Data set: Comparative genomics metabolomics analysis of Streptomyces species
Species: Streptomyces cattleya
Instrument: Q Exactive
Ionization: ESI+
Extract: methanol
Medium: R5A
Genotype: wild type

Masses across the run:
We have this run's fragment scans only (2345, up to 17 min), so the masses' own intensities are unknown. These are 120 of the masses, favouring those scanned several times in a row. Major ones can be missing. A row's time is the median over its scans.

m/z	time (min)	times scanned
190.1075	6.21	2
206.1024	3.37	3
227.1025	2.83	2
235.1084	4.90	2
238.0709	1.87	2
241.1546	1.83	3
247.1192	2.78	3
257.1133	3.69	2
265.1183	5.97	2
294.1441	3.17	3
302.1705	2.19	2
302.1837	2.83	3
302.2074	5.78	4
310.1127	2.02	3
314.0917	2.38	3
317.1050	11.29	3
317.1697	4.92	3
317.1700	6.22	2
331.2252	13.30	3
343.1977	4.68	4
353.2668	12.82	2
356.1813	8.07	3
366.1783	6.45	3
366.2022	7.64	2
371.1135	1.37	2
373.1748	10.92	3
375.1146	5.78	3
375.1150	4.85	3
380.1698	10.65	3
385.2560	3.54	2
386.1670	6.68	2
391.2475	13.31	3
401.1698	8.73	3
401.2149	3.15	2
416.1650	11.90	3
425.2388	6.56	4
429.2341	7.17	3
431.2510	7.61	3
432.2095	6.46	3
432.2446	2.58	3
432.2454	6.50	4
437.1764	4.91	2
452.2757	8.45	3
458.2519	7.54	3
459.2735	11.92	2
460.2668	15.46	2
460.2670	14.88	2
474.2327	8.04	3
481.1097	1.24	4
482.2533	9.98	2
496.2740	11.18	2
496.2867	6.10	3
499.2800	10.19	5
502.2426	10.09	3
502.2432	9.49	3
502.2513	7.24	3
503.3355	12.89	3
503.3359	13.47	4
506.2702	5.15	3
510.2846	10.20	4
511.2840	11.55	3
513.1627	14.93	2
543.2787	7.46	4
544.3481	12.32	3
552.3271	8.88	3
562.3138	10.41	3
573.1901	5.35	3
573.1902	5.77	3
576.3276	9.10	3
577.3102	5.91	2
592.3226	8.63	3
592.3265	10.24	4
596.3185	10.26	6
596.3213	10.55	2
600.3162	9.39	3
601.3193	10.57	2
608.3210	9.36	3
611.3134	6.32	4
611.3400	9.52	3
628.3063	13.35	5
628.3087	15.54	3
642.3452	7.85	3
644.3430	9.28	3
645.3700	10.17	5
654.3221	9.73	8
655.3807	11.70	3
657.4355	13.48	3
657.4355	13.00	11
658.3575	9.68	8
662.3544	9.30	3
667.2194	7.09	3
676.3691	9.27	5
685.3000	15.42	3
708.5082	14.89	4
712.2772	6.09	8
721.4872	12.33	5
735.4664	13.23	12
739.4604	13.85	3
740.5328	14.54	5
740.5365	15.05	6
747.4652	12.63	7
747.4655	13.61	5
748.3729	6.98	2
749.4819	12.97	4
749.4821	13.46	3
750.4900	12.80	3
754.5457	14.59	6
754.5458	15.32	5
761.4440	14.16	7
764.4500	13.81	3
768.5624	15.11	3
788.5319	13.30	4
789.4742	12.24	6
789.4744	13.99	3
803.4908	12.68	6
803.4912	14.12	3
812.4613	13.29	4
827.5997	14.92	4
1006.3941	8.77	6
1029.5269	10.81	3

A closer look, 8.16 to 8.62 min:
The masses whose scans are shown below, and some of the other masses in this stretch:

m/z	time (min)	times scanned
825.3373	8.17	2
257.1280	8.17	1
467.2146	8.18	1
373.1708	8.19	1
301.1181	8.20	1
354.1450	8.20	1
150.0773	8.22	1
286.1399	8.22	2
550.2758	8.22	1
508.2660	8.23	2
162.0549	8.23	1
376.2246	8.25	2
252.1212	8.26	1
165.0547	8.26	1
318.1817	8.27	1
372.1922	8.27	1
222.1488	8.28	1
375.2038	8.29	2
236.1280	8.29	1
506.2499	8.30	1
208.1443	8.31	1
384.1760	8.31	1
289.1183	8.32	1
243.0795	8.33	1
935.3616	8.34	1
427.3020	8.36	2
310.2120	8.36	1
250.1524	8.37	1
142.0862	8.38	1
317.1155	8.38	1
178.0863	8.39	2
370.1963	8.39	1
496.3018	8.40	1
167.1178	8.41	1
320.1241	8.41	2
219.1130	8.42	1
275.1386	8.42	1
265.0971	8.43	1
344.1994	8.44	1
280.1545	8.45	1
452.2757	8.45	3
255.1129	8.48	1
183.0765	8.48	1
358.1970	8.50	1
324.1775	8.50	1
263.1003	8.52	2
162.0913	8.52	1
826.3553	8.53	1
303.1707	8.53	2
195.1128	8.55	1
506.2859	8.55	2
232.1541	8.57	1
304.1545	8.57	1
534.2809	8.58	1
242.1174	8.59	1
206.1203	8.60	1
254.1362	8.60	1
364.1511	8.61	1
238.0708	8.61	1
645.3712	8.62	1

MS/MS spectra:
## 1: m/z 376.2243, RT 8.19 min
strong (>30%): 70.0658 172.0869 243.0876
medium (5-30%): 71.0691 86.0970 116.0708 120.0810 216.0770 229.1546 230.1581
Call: Best ion formula, uncertain: C20H30N3O4+. A better scan would help confirm this. (p = 0.61).
Structure candidates for C20H29N3O4 [M+H]+, most likely first:
- Ile-Phe-Pro, CCC(C)C(N)C(=O)NC(Cc1ccccc1)C(=O)N1CCCC1C(=O)O (0.10)
- Leu-Phe-Pro, CC(C)CC(N)C(=O)NC(Cc1ccccc1)C(=O)N1CCCC1C(=O)O (0.05)
- Phe-Ile-Pro, CCC(C)C(NC(=O)C(N)Cc1ccccc1)C(=O)N1CCCC1C(=O)O (0.03)
- not listed (0.82)
Fragment ions:
- m/z 229.1546 C11H21N2O3+
- m/z 216.0770 C11H10N3O2+
- m/z 172.0869 C10H10N3+
- m/z 120.0810 C8H10N+
- m/z 116.0708 C5H10NO2+
- m/z 86.0970 C5H12N+
- m/z 70.0658 C4H8N+

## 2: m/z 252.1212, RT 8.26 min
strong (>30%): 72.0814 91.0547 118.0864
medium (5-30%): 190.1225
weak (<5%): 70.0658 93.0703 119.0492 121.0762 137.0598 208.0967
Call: By mass alone: 118.0864 C5H12NO2+.

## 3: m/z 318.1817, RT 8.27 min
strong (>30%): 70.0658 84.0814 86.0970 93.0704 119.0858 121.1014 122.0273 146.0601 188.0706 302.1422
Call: By mass alone: 121.1014 C9H13+, 119.0858 C9H11+, 93.0704 C7H9+, 86.0970 C5H12N+, 84.0814 C5H10N+. Often a marker: 86.0970 (leucine or isoleucine immonium), 84.0814 (lysine or pipecolate immonium); isomers are possible. Candidate ion formulas, none certain: C17H24N3O3+ 0.09.

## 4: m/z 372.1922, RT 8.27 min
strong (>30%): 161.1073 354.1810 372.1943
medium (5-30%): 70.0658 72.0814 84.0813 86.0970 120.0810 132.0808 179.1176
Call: Likely formula C20H25N3O4 ([M+H]+, ion C20H26N3O4+). (p = 0.81). Likely class: Carboxylic acids and derivatives.
Fragment ions:
- m/z 372.1943 C20H26N3O4+ (precursor)
- m/z 354.1810 C20H24N3O3+
- m/z 179.1176 C10H15N2O+
- m/z 161.1073 C10H13N2+
- m/z 132.0808 C9H10N+
- m/z 120.0810 C8H10N+
- m/z 86.0970 C5H12N+
- m/z 84.0813 C5H10N+
- m/z 72.0814 C4H10N+
- m/z 70.0658 C4H8N+

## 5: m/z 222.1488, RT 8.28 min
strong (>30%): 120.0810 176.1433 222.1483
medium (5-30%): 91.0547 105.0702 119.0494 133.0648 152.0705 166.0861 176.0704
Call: The ion is C13H20NO2+. (p = 1.00).
Fragment ions:
- m/z 222.1483 C13H20NO2+ (precursor)
- m/z 176.1433 C12H18N+
- m/z 166.0861 C9H12NO2+
- m/z 152.0705 C8H10NO2+
- m/z 133.0648 C9H9O+
- m/z 120.0810 C8H10N+
- m/z 119.0494 C8H7O+
- m/z 105.0702 C8H9+
- m/z 91.0547 C7H7+

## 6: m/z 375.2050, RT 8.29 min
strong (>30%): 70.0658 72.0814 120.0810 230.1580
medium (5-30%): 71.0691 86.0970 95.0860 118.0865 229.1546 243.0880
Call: By mass alone: 120.0810 C8H10N+, 118.0865 C5H12NO2+, 95.0860 C7H11+, 86.0970 C5H12N+. Often a marker: 120.0810 (phenylalanine immonium), 86.0970 (leucine or isoleucine immonium); isomers are possible.

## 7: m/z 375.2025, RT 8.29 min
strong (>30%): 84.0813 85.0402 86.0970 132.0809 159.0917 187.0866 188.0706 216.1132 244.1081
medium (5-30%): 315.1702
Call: [M+H]+ of C19H26N4O4; a weak lead is CC(C)CC(NC(=O)C(Cc1c[nH]c2ccccc12)NC(=O)CN)C(=O)O or something close to it. (p = 0.52). Likely class: Carboxylic acids and derivatives.
Structure candidates for C19H26N4O4 [M+H]+, most likely first:
- CC(C)CC(NC(=O)C(Cc1c[nH]c2ccccc12)NC(=O)CN)C(=O)O (0.06)
- CCC(C)C(NC(=O)C(Cc1c[nH]c2ccccc12)NC(=O)CN)C(=O)O (0.06)
- not listed (0.88)
Fragment ions:
- m/z 315.1702 C18H23N2O3+
- m/z 244.1081 C13H14N3O2+
- m/z 216.1132 C12H14N3O+
- m/z 188.0706 C11H10NO2+
- m/z 187.0866 C11H11N2O+
- m/z 159.0917 C10H11N2+
- m/z 132.0809 C9H10N+
- m/z 86.0970 C5H12N+
- m/z 85.0402 C3H5N2O+
- m/z 84.0813 C5H10N+

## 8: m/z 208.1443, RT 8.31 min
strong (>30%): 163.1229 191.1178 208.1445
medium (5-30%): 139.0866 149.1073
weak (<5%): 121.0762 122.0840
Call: Likely formula C11H17N3O ([M+H]+, ion C11H18N3O+). (p = 0.87).
Fragment ions:
- m/z 208.1445 C11H18N3O+ (precursor)
- m/z 191.1178 C11H15N2O+
- m/z 163.1229 C10H15N2+
- m/z 149.1073 C9H13N2+
- m/z 139.0866 C7H11N2O+

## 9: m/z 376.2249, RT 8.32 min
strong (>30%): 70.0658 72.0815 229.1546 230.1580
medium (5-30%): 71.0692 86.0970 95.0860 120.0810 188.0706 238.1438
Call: By mass alone: 120.0810 C8H10N+, 95.0860 C7H11+, 86.0970 C5H12N+. Often a marker: 120.0810 (phenylalanine immonium), 86.0970 (leucine or isoleucine immonium); isomers are possible.

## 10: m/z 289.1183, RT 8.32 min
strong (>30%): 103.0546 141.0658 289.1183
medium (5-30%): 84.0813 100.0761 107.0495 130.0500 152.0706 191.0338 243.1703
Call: Likely formula C15H16N2O4 ([M+H]+, ion C15H17N2O4+). (p = 0.84).
Fragment ions:
- m/z 289.1183 C15H17N2O4+ (precursor)
- m/z 191.0338 C10H7O4+
- m/z 152.0706 C8H10NO2+
- m/z 141.0658 C6H9N2O2+
- m/z 130.0500 C5H8NO3+
- m/z 107.0495 C7H7O+
- m/z 103.0546 C8H7+
- m/z 100.0761 C5H10NO+
- m/z 84.0813 C5H10N+

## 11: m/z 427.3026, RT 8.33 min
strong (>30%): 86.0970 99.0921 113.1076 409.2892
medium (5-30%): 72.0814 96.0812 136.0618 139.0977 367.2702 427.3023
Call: leupeptin, CC(=O)NC(CC(C)C)C(=O)NC(CC(C)C)C(=O)NC(C=O)CCCNC(=N)N or a close isomer (C20H38N6O4, [M+H]+). (p = 0.96). Likely class: Carboxylic acids and derivatives.
Fragment ions:
- m/z 427.3023 C20H39N6O4+ (precursor)
- m/z 367.2702 C19H35N4O3+
- m/z 139.0977 C6H11N4+
- m/z 136.0618 C5H6N5+
- m/z 113.1076 C6H13N2+
- m/z 99.0921 C5H11N2+
- m/z 96.0812 C6H10N+
- m/z 86.0970 C5H12N+
- m/z 72.0814 C4H10N+

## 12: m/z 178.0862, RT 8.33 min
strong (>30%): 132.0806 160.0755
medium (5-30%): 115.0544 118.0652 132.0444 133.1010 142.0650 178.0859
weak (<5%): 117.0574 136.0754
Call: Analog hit: N-Methylanthranilic Acid | CNc1ccccc1C(=O)O | [M+H]+ | delta +26.0157 | +C2H2. So [M+H]+ of C10H11NO2. Treat the relationship as a lead only.
Fragment ions:
- m/z 178.0859 C10H12NO2+ (precursor)
- m/z 160.0755 C10H10NO+
- m/z 142.0650 C10H8N+
- m/z 132.0806 C9H10N+
- m/z 132.0444 C8H6NO+
- m/z 115.0544 C9H7+

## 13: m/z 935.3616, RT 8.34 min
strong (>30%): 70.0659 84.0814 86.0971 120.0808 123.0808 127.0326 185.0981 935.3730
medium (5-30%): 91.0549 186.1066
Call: By mass alone: 123.0808 C8H11O+, 120.0808 C8H10N+, 86.0971 C5H12N+, 84.0814 C5H10N+. Often a marker: 120.0808 (phenylalanine immonium), 86.0971 (leucine or isoleucine immonium), 84.0814 (lysine or pipecolate immonium); isomers are possible.

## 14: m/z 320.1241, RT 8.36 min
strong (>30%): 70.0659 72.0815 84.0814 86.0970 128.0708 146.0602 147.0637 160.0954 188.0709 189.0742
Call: [M+H]+ of C15H17N3O5; a weak lead is aspartyltryptophan, NC(CC(=O)O)C(=O)NC(Cc1c[nH]c2ccccc12)C(=O)O or something close to it. (p = 0.51).
Fragment ions:
- m/z 188.0709 C11H10NO2+
- m/z 146.0602 C9H8NO+
- m/z 128.0708 C6H10NO2+
- m/z 86.0970 C5H12N+
- m/z 84.0814 C5H10N+
- m/z 72.0815 C4H10N+
- m/z 70.0659 C4H8N+

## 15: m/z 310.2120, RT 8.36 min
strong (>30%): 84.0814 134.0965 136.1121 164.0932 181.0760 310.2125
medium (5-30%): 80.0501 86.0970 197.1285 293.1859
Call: Best ion formula, uncertain: C16H28N3O3+. (p = 0.63).
Fragment ions:
- m/z 310.2125 C16H28N3O3+ (precursor)
- m/z 293.1859 C16H25N2O3+
- m/z 197.1285 C10H17N2O2+
- m/z 136.1121 C9H14N+
- m/z 134.0965 C9H12N+
- m/z 86.0970 C5H12N+
- m/z 84.0814 C5H10N+
- m/z 80.0501 C5H6N+

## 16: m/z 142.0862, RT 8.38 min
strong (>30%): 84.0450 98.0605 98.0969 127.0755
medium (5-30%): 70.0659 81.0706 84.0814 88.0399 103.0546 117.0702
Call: The ion is C7H12NO2+. (p = 0.97).
Fragment ions:
- m/z 98.0969 C6H12N+
- m/z 98.0605 C5H8NO+
- m/z 88.0399 C3H6NO2+
- m/z 84.0814 C5H10N+
- m/z 84.0450 C4H6NO+
- m/z 81.0706 C6H9+
- m/z 70.0659 C4H8N+

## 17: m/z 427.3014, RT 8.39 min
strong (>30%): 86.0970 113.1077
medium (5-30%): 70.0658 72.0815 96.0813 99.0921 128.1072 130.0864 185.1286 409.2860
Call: leupeptin, CC(=O)NC(CC(C)C)C(=O)NC(CC(C)C)C(=O)NC(C=O)CCCNC(=N)N or a close isomer (C20H38N6O4, [M+H]+). (p = 0.93). Likely class: Carboxylic acids and derivatives.
Fragment ions:
- m/z 185.1286 C9H17N2O2+
- m/z 130.0864 C6H12NO2+
- m/z 128.1072 C7H14NO+
- m/z 113.1077 C6H13N2+
- m/z 99.0921 C5H11N2+
- m/z 96.0813 C6H10N+
- m/z 86.0970 C5H12N+
- m/z 72.0815 C4H10N+
- m/z 70.0658 C4H8N+

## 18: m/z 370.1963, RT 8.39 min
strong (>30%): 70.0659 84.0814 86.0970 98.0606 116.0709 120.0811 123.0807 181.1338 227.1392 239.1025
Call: By mass alone: 123.0807 C8H11O+, 120.0811 C8H10N+, 116.0709 C5H10NO2+, 98.0606 C5H8NO+, 86.0970 C5H12N+. Often a marker: 120.0811 (phenylalanine immonium), 86.0970 (leucine or isoleucine immonium); isomers are possible.

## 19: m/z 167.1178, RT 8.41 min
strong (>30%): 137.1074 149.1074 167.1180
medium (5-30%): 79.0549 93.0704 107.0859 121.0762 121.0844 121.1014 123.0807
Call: The ion is C9H15N2O+. (p = 0.99).
Fragment ions:
- m/z 167.1180 C9H15N2O+ (precursor)
- m/z 149.1074 C9H13N2+
- m/z 137.1074 C8H13N2+
- m/z 123.0807 C8H11O+
- m/z 121.0762 C7H9N2+
- m/z 107.0859 C8H11+
- m/z 93.0704 C7H9+
- m/z 79.0549 C6H7+

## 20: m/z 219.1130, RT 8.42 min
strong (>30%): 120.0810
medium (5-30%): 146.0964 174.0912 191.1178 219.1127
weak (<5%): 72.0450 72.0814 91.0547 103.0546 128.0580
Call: The ion is C12H15N2O2+. (p = 1.00).
Structure candidates for C12H14N2O2 [M+H]+, most likely first:
- Cyclo(L-Phe-Ala), CC1NC(=O)C(Cc2ccccc2)NC1=O (0.46)
- not listed (0.54)
Fragment ions:
- m/z 219.1127 C12H15N2O2+ (precursor)
- m/z 191.1178 C11H15N2O+
- m/z 174.0912 C11H12NO+
- m/z 146.0964 C10H12N+
- m/z 120.0810 C8H10N+

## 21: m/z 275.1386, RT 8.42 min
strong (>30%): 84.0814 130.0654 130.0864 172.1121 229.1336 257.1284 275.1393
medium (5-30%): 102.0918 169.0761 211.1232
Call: The ion is C15H19N2O3+. (p = 1.00).
Fragment ions:
- m/z 275.1393 C15H19N2O3+ (precursor)
- m/z 257.1284 C15H17N2O2+
- m/z 229.1336 C14H17N2O+
- m/z 211.1232 C14H15N2+
- m/z 172.1121 C12H14N+
- m/z 169.0761 C11H9N2+
- m/z 130.0864 C6H12NO2+
- m/z 130.0654 C9H8N+
- m/z 102.0918 C5H12NO+
- m/z 84.0814 C5H10N+

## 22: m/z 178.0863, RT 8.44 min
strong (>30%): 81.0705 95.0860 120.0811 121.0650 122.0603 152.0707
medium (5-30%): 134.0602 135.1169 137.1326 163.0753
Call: Likely formula C10H11NO2 ([M+H]+, ion C10H12NO2+). (p = 0.83).
Fragment ions:
- m/z 152.0707 C8H10NO2+
- m/z 134.0602 C8H8NO+
- m/z 122.0603 C7H8NO+
- m/z 121.0650 C8H9O+
- m/z 120.0811 C8H10N+
- m/z 95.0860 C7H11+
- m/z 81.0705 C6H9+

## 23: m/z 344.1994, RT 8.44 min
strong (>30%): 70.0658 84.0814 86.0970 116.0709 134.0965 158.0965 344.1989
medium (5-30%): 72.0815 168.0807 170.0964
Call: Candidate ion formulas, none certain: C16H30N3O3S+ 0.51. The first would be C16H29N3O3S as [M+H]+. Assuming C16H30N3O3S+: fragments: 170.0964 C12H12N+, 158.0965 C11H12N+, 134.0965 C9H12N+, 116.0709 C5H10NO2+, 86.0970 C5H12N+, 84.0814 C5H10N+, 72.0815 C4H10N+, 70.0658 C4H8N+.

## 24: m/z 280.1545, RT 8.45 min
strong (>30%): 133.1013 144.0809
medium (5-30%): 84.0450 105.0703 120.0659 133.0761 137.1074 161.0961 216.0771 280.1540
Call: The ion is C15H22NO4+. (p = 1.00).
Fragment ions:
- m/z 280.1540 C15H22NO4+ (precursor)
- m/z 161.0961 C11H13O+
- m/z 144.0809 C10H10N+
- m/z 133.1013 C10H13+
- m/z 120.0659 C4H10NO3+
- m/z 105.0703 C8H9+
- m/z 84.0450 C4H6NO+

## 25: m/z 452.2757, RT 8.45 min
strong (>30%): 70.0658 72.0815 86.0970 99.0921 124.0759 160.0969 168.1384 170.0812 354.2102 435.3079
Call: By mass alone: 170.0812 C8H12NO3+, 168.1384 C10H18NO+, 160.0969 C7H14NO3+, 124.0759 C7H10NO+, 99.0921 C5H11N2+, 86.0970 C5H12N+. Often a marker: 86.0970 (leucine or isoleucine immonium); isomers are possible.

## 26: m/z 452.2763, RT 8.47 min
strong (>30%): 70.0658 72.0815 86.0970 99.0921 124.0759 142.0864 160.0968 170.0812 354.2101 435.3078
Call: By mass alone: 170.0812 C8H12NO3+, 160.0968 C7H14NO3+, 142.0864 C7H12NO2+, 124.0759 C7H10NO+, 99.0921 C5H11N2+, 86.0970 C5H12N+. Often a marker: 86.0970 (leucine or isoleucine immonium); isomers are possible.

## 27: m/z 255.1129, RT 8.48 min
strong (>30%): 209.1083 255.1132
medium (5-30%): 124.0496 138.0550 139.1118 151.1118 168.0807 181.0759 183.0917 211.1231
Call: Likely formula C15H14N2O2 ([M+H]+, ion C15H15N2O2+). (p = 0.71).
Fragment ions:
- m/z 255.1132 C15H15N2O2+ (precursor)
- m/z 211.1231 C14H15N2+
- m/z 209.1083 C14H13N2+
- m/z 183.0917 C12H11N2+
- m/z 181.0759 C12H9N2+
- m/z 168.0807 C12H10N+
- m/z 138.0550 C7H8NO2+

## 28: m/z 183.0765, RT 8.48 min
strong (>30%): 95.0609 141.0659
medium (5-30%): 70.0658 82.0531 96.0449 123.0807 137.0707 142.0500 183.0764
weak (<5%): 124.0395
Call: Likely formula C8H10N2O3 ([M+H]+, ion C8H11N2O3+). (p = 0.71). Likely class: Carboxylic acids and derivatives.
Fragment ions:
- m/z 183.0764 C8H11N2O3+ (precursor)
- m/z 142.0500 C6H8NO3+
- m/z 141.0659 C6H9N2O2+
- m/z 137.0707 C7H9N2O+
- m/z 124.0395 C6H6NO2+
- m/z 96.0449 C5H6NO+
- m/z 95.0609 C5H7N2+
- m/z 70.0658 C4H8N+

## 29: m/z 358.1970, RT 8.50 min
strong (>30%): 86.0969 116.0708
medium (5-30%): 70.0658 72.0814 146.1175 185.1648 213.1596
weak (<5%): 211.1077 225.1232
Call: Likely formula C16H27N3O6 ([M+H]+, ion C16H28N3O6+). (p = 0.93). Likely class: Carboxylic acids and derivatives.
Structure candidates for C16H27N3O6 [M+H]+, most likely first:
- CCC(C)C(NC(=O)C(CO)NC(C)=O)C(=O)N1CCCC1C(=O)O (in silico) (0.12)
- not listed (0.88)
Fragment ions:
- m/z 225.1232 C11H17N2O3+
- m/z 213.1596 C11H21N2O2+
- m/z 185.1648 C10H21N2O+
- m/z 146.1175 C7H16NO2+
- m/z 116.0708 C5H10NO2+
- m/z 86.0969 C5H12N+
- m/z 72.0814 C4H10N+
- m/z 70.0658 C4H8N+

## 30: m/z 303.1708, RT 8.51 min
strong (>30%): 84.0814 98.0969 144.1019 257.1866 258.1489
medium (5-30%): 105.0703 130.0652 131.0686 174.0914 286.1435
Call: The ion is C17H23N2O3+. (p = 0.99).
Fragment ions:
- m/z 286.1435 C17H20NO3+
- m/z 258.1489 C16H20NO2+
- m/z 174.0914 C11H12NO+
- m/z 144.1019 C7H14NO2+
- m/z 130.0652 C9H8N+
- m/z 105.0703 C8H9+
- m/z 98.0969 C6H12N+
- m/z 84.0814 C5H10N+

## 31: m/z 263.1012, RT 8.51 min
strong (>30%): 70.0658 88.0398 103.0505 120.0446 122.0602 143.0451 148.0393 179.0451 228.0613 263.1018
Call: By mass alone: 148.0393 C8H6NO2+, 143.0451 C5H7N2O3+, 122.0602 C7H8NO+, 103.0505 C3H7N2O2+, 88.0398 C3H6NO2+.

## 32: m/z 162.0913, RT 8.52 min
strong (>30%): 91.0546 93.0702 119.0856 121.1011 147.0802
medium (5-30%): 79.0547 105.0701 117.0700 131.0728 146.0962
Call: The ion is C10H12NO+. (p = 1.00).
Fragment ions:
- m/z 119.0856 C9H11+
- m/z 117.0700 C9H9+
- m/z 105.0701 C8H9+
- m/z 93.0702 C7H9+
- m/z 91.0546 C7H7+
- m/z 79.0547 C6H7+

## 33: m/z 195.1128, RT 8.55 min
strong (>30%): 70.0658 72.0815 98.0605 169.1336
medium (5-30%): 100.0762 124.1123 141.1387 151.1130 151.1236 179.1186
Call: The ion is C10H15N2O2+. (p = 0.94).
Structure candidates for C10H14N2O2 [M+H]+, most likely first:
- O=C1C2CCCN2C(=O)C2CCCN12 (0.35)
- C=CCC1NC(=O)C2CCCN2C1=O (0.07)
- 3,6-bis(prop-2-enyl)piperazine-2,5-dione, C=CCC1NC(=O)C(CC=C)NC1=O (0.05)
- not listed (0.53)
Fragment ions:
- m/z 151.1236 C9H15N2+
- m/z 124.1123 C8H14N+
- m/z 100.0762 C5H10NO+
- m/z 98.0605 C5H8NO+
- m/z 72.0815 C4H10N+
- m/z 70.0658 C4H8N+

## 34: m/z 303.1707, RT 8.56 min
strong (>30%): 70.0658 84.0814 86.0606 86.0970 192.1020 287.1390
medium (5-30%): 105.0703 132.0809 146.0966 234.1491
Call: The ion is C17H23N2O3+. A better scan would help confirm this. (p = 0.97).
Fragment ions:
- m/z 287.1390 C16H19N2O3+
- m/z 234.1491 C14H20NO2+
- m/z 192.1020 C11H14NO2+
- m/z 146.0966 C10H12N+
- m/z 132.0809 C9H10N+
- m/z 105.0703 C8H9+
- m/z 86.0970 C5H12N+
- m/z 86.0606 C4H8NO+
- m/z 84.0814 C5H10N+
- m/z 70.0658 C4H8N+

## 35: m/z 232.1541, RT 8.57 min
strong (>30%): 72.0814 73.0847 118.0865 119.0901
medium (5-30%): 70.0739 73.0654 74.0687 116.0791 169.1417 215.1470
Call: The ion is C11H22NO4+. (p = 0.99). Likely class: Carboxylic acids and derivatives.
Fragment ions:
- m/z 118.0865 C5H12NO2+
- m/z 73.0654 C4H9O+
- m/z 72.0814 C4H10N+

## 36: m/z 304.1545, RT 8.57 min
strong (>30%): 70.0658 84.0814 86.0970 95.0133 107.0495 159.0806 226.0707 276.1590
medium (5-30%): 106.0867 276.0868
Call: Losses from the precursor: CO to 276.1590. By mass alone: 107.0495 C7H7O+, 106.0867 C4H12NO2+, 95.0133 C5H3O2+, 86.0970 C5H12N+, 84.0814 C5H10N+. Often a marker: 86.0970 (leucine or isoleucine immonium), 84.0814 (lysine or pipecolate immonium); isomers are possible.

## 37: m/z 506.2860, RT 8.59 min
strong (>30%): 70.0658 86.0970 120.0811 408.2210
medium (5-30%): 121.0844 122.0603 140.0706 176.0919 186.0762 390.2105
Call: Likely formula C26H39N3O7 ([M+H]+, ion C26H40N3O7+). (p = 0.76).
Fragment ions:
- m/z 186.0762 C8H12NO4+
- m/z 176.0919 C7H14NO4+
- m/z 140.0706 C7H10NO2+
- m/z 122.0603 C7H8NO+
- m/z 120.0811 C8H10N+
- m/z 86.0970 C5H12N+
- m/z 70.0658 C4H8N+

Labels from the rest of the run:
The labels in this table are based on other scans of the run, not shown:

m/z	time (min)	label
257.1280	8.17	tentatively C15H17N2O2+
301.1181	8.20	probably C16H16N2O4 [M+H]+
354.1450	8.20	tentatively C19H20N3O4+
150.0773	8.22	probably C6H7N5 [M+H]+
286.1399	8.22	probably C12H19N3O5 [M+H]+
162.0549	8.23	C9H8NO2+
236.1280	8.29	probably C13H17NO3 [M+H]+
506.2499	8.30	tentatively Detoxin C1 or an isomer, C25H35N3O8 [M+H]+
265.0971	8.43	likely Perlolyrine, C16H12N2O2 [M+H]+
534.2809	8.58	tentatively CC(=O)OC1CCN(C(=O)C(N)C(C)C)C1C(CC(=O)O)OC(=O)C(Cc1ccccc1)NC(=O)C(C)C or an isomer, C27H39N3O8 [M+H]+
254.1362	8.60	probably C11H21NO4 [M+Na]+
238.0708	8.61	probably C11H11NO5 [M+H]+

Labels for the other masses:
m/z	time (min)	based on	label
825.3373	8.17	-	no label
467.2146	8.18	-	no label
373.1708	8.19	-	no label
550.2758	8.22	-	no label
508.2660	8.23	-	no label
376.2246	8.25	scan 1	tentatively C20H30N3O4+
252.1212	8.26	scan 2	no label
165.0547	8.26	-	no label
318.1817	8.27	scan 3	no label
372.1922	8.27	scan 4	probably C20H25N3O4 [M+H]+
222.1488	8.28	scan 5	C13H20NO2+
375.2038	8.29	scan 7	tentatively CC(C)CC(NC(=O)C(Cc1c[nH]c2ccccc12)NC(=O)CN)C(=O)O or an isomer, C19H26N4O4 [M+H]+
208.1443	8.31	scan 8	probably C11H17N3O [M+H]+
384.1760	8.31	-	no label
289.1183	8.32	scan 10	probably C15H16N2O4 [M+H]+
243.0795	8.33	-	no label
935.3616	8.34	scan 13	no label
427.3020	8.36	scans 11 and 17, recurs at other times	leupeptin or an isomer, C20H38N6O4 [M+H]+ (perhaps background, or a peak's tail)
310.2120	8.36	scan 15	tentatively C16H28N3O3+
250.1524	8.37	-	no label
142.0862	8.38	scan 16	C7H12NO2+
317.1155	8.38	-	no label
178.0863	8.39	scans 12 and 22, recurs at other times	probably C10H11NO2 [M+H]+ (perhaps background, or a peak's tail)
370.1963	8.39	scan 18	no label
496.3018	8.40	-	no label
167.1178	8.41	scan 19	C9H15N2O+
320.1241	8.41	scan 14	tentatively aspartyltryptophan or an isomer, C15H17N3O5 [M+H]+
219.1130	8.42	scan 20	C12H15N2O2+
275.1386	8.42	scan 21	C15H19N2O3+
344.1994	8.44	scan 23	no label
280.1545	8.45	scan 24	C15H22NO4+
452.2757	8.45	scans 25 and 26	no label
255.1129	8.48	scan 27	probably C15H14N2O2 [M+H]+
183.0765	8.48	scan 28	probably C8H10N2O3 [M+H]+
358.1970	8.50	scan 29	probably C16H27N3O6 [M+H]+
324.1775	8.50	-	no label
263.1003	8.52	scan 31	no label
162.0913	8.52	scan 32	C10H12NO+
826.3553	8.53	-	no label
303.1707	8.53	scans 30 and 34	C17H23N2O3+
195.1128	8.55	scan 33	C10H15N2O2+
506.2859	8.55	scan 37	probably C26H39N3O7 [M+H]+
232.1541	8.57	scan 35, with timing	probably [M+H]+ of the molecule that gives 254.1362 (C11H21NO4)
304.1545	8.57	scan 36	no label
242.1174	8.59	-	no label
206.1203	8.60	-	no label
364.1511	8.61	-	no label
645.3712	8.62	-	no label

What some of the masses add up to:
- At 8.60 min, 2 masses probably come from one molecule, C11H21NO4: 254.1362 [M+Na]+ and 232.1541 [M+H]+.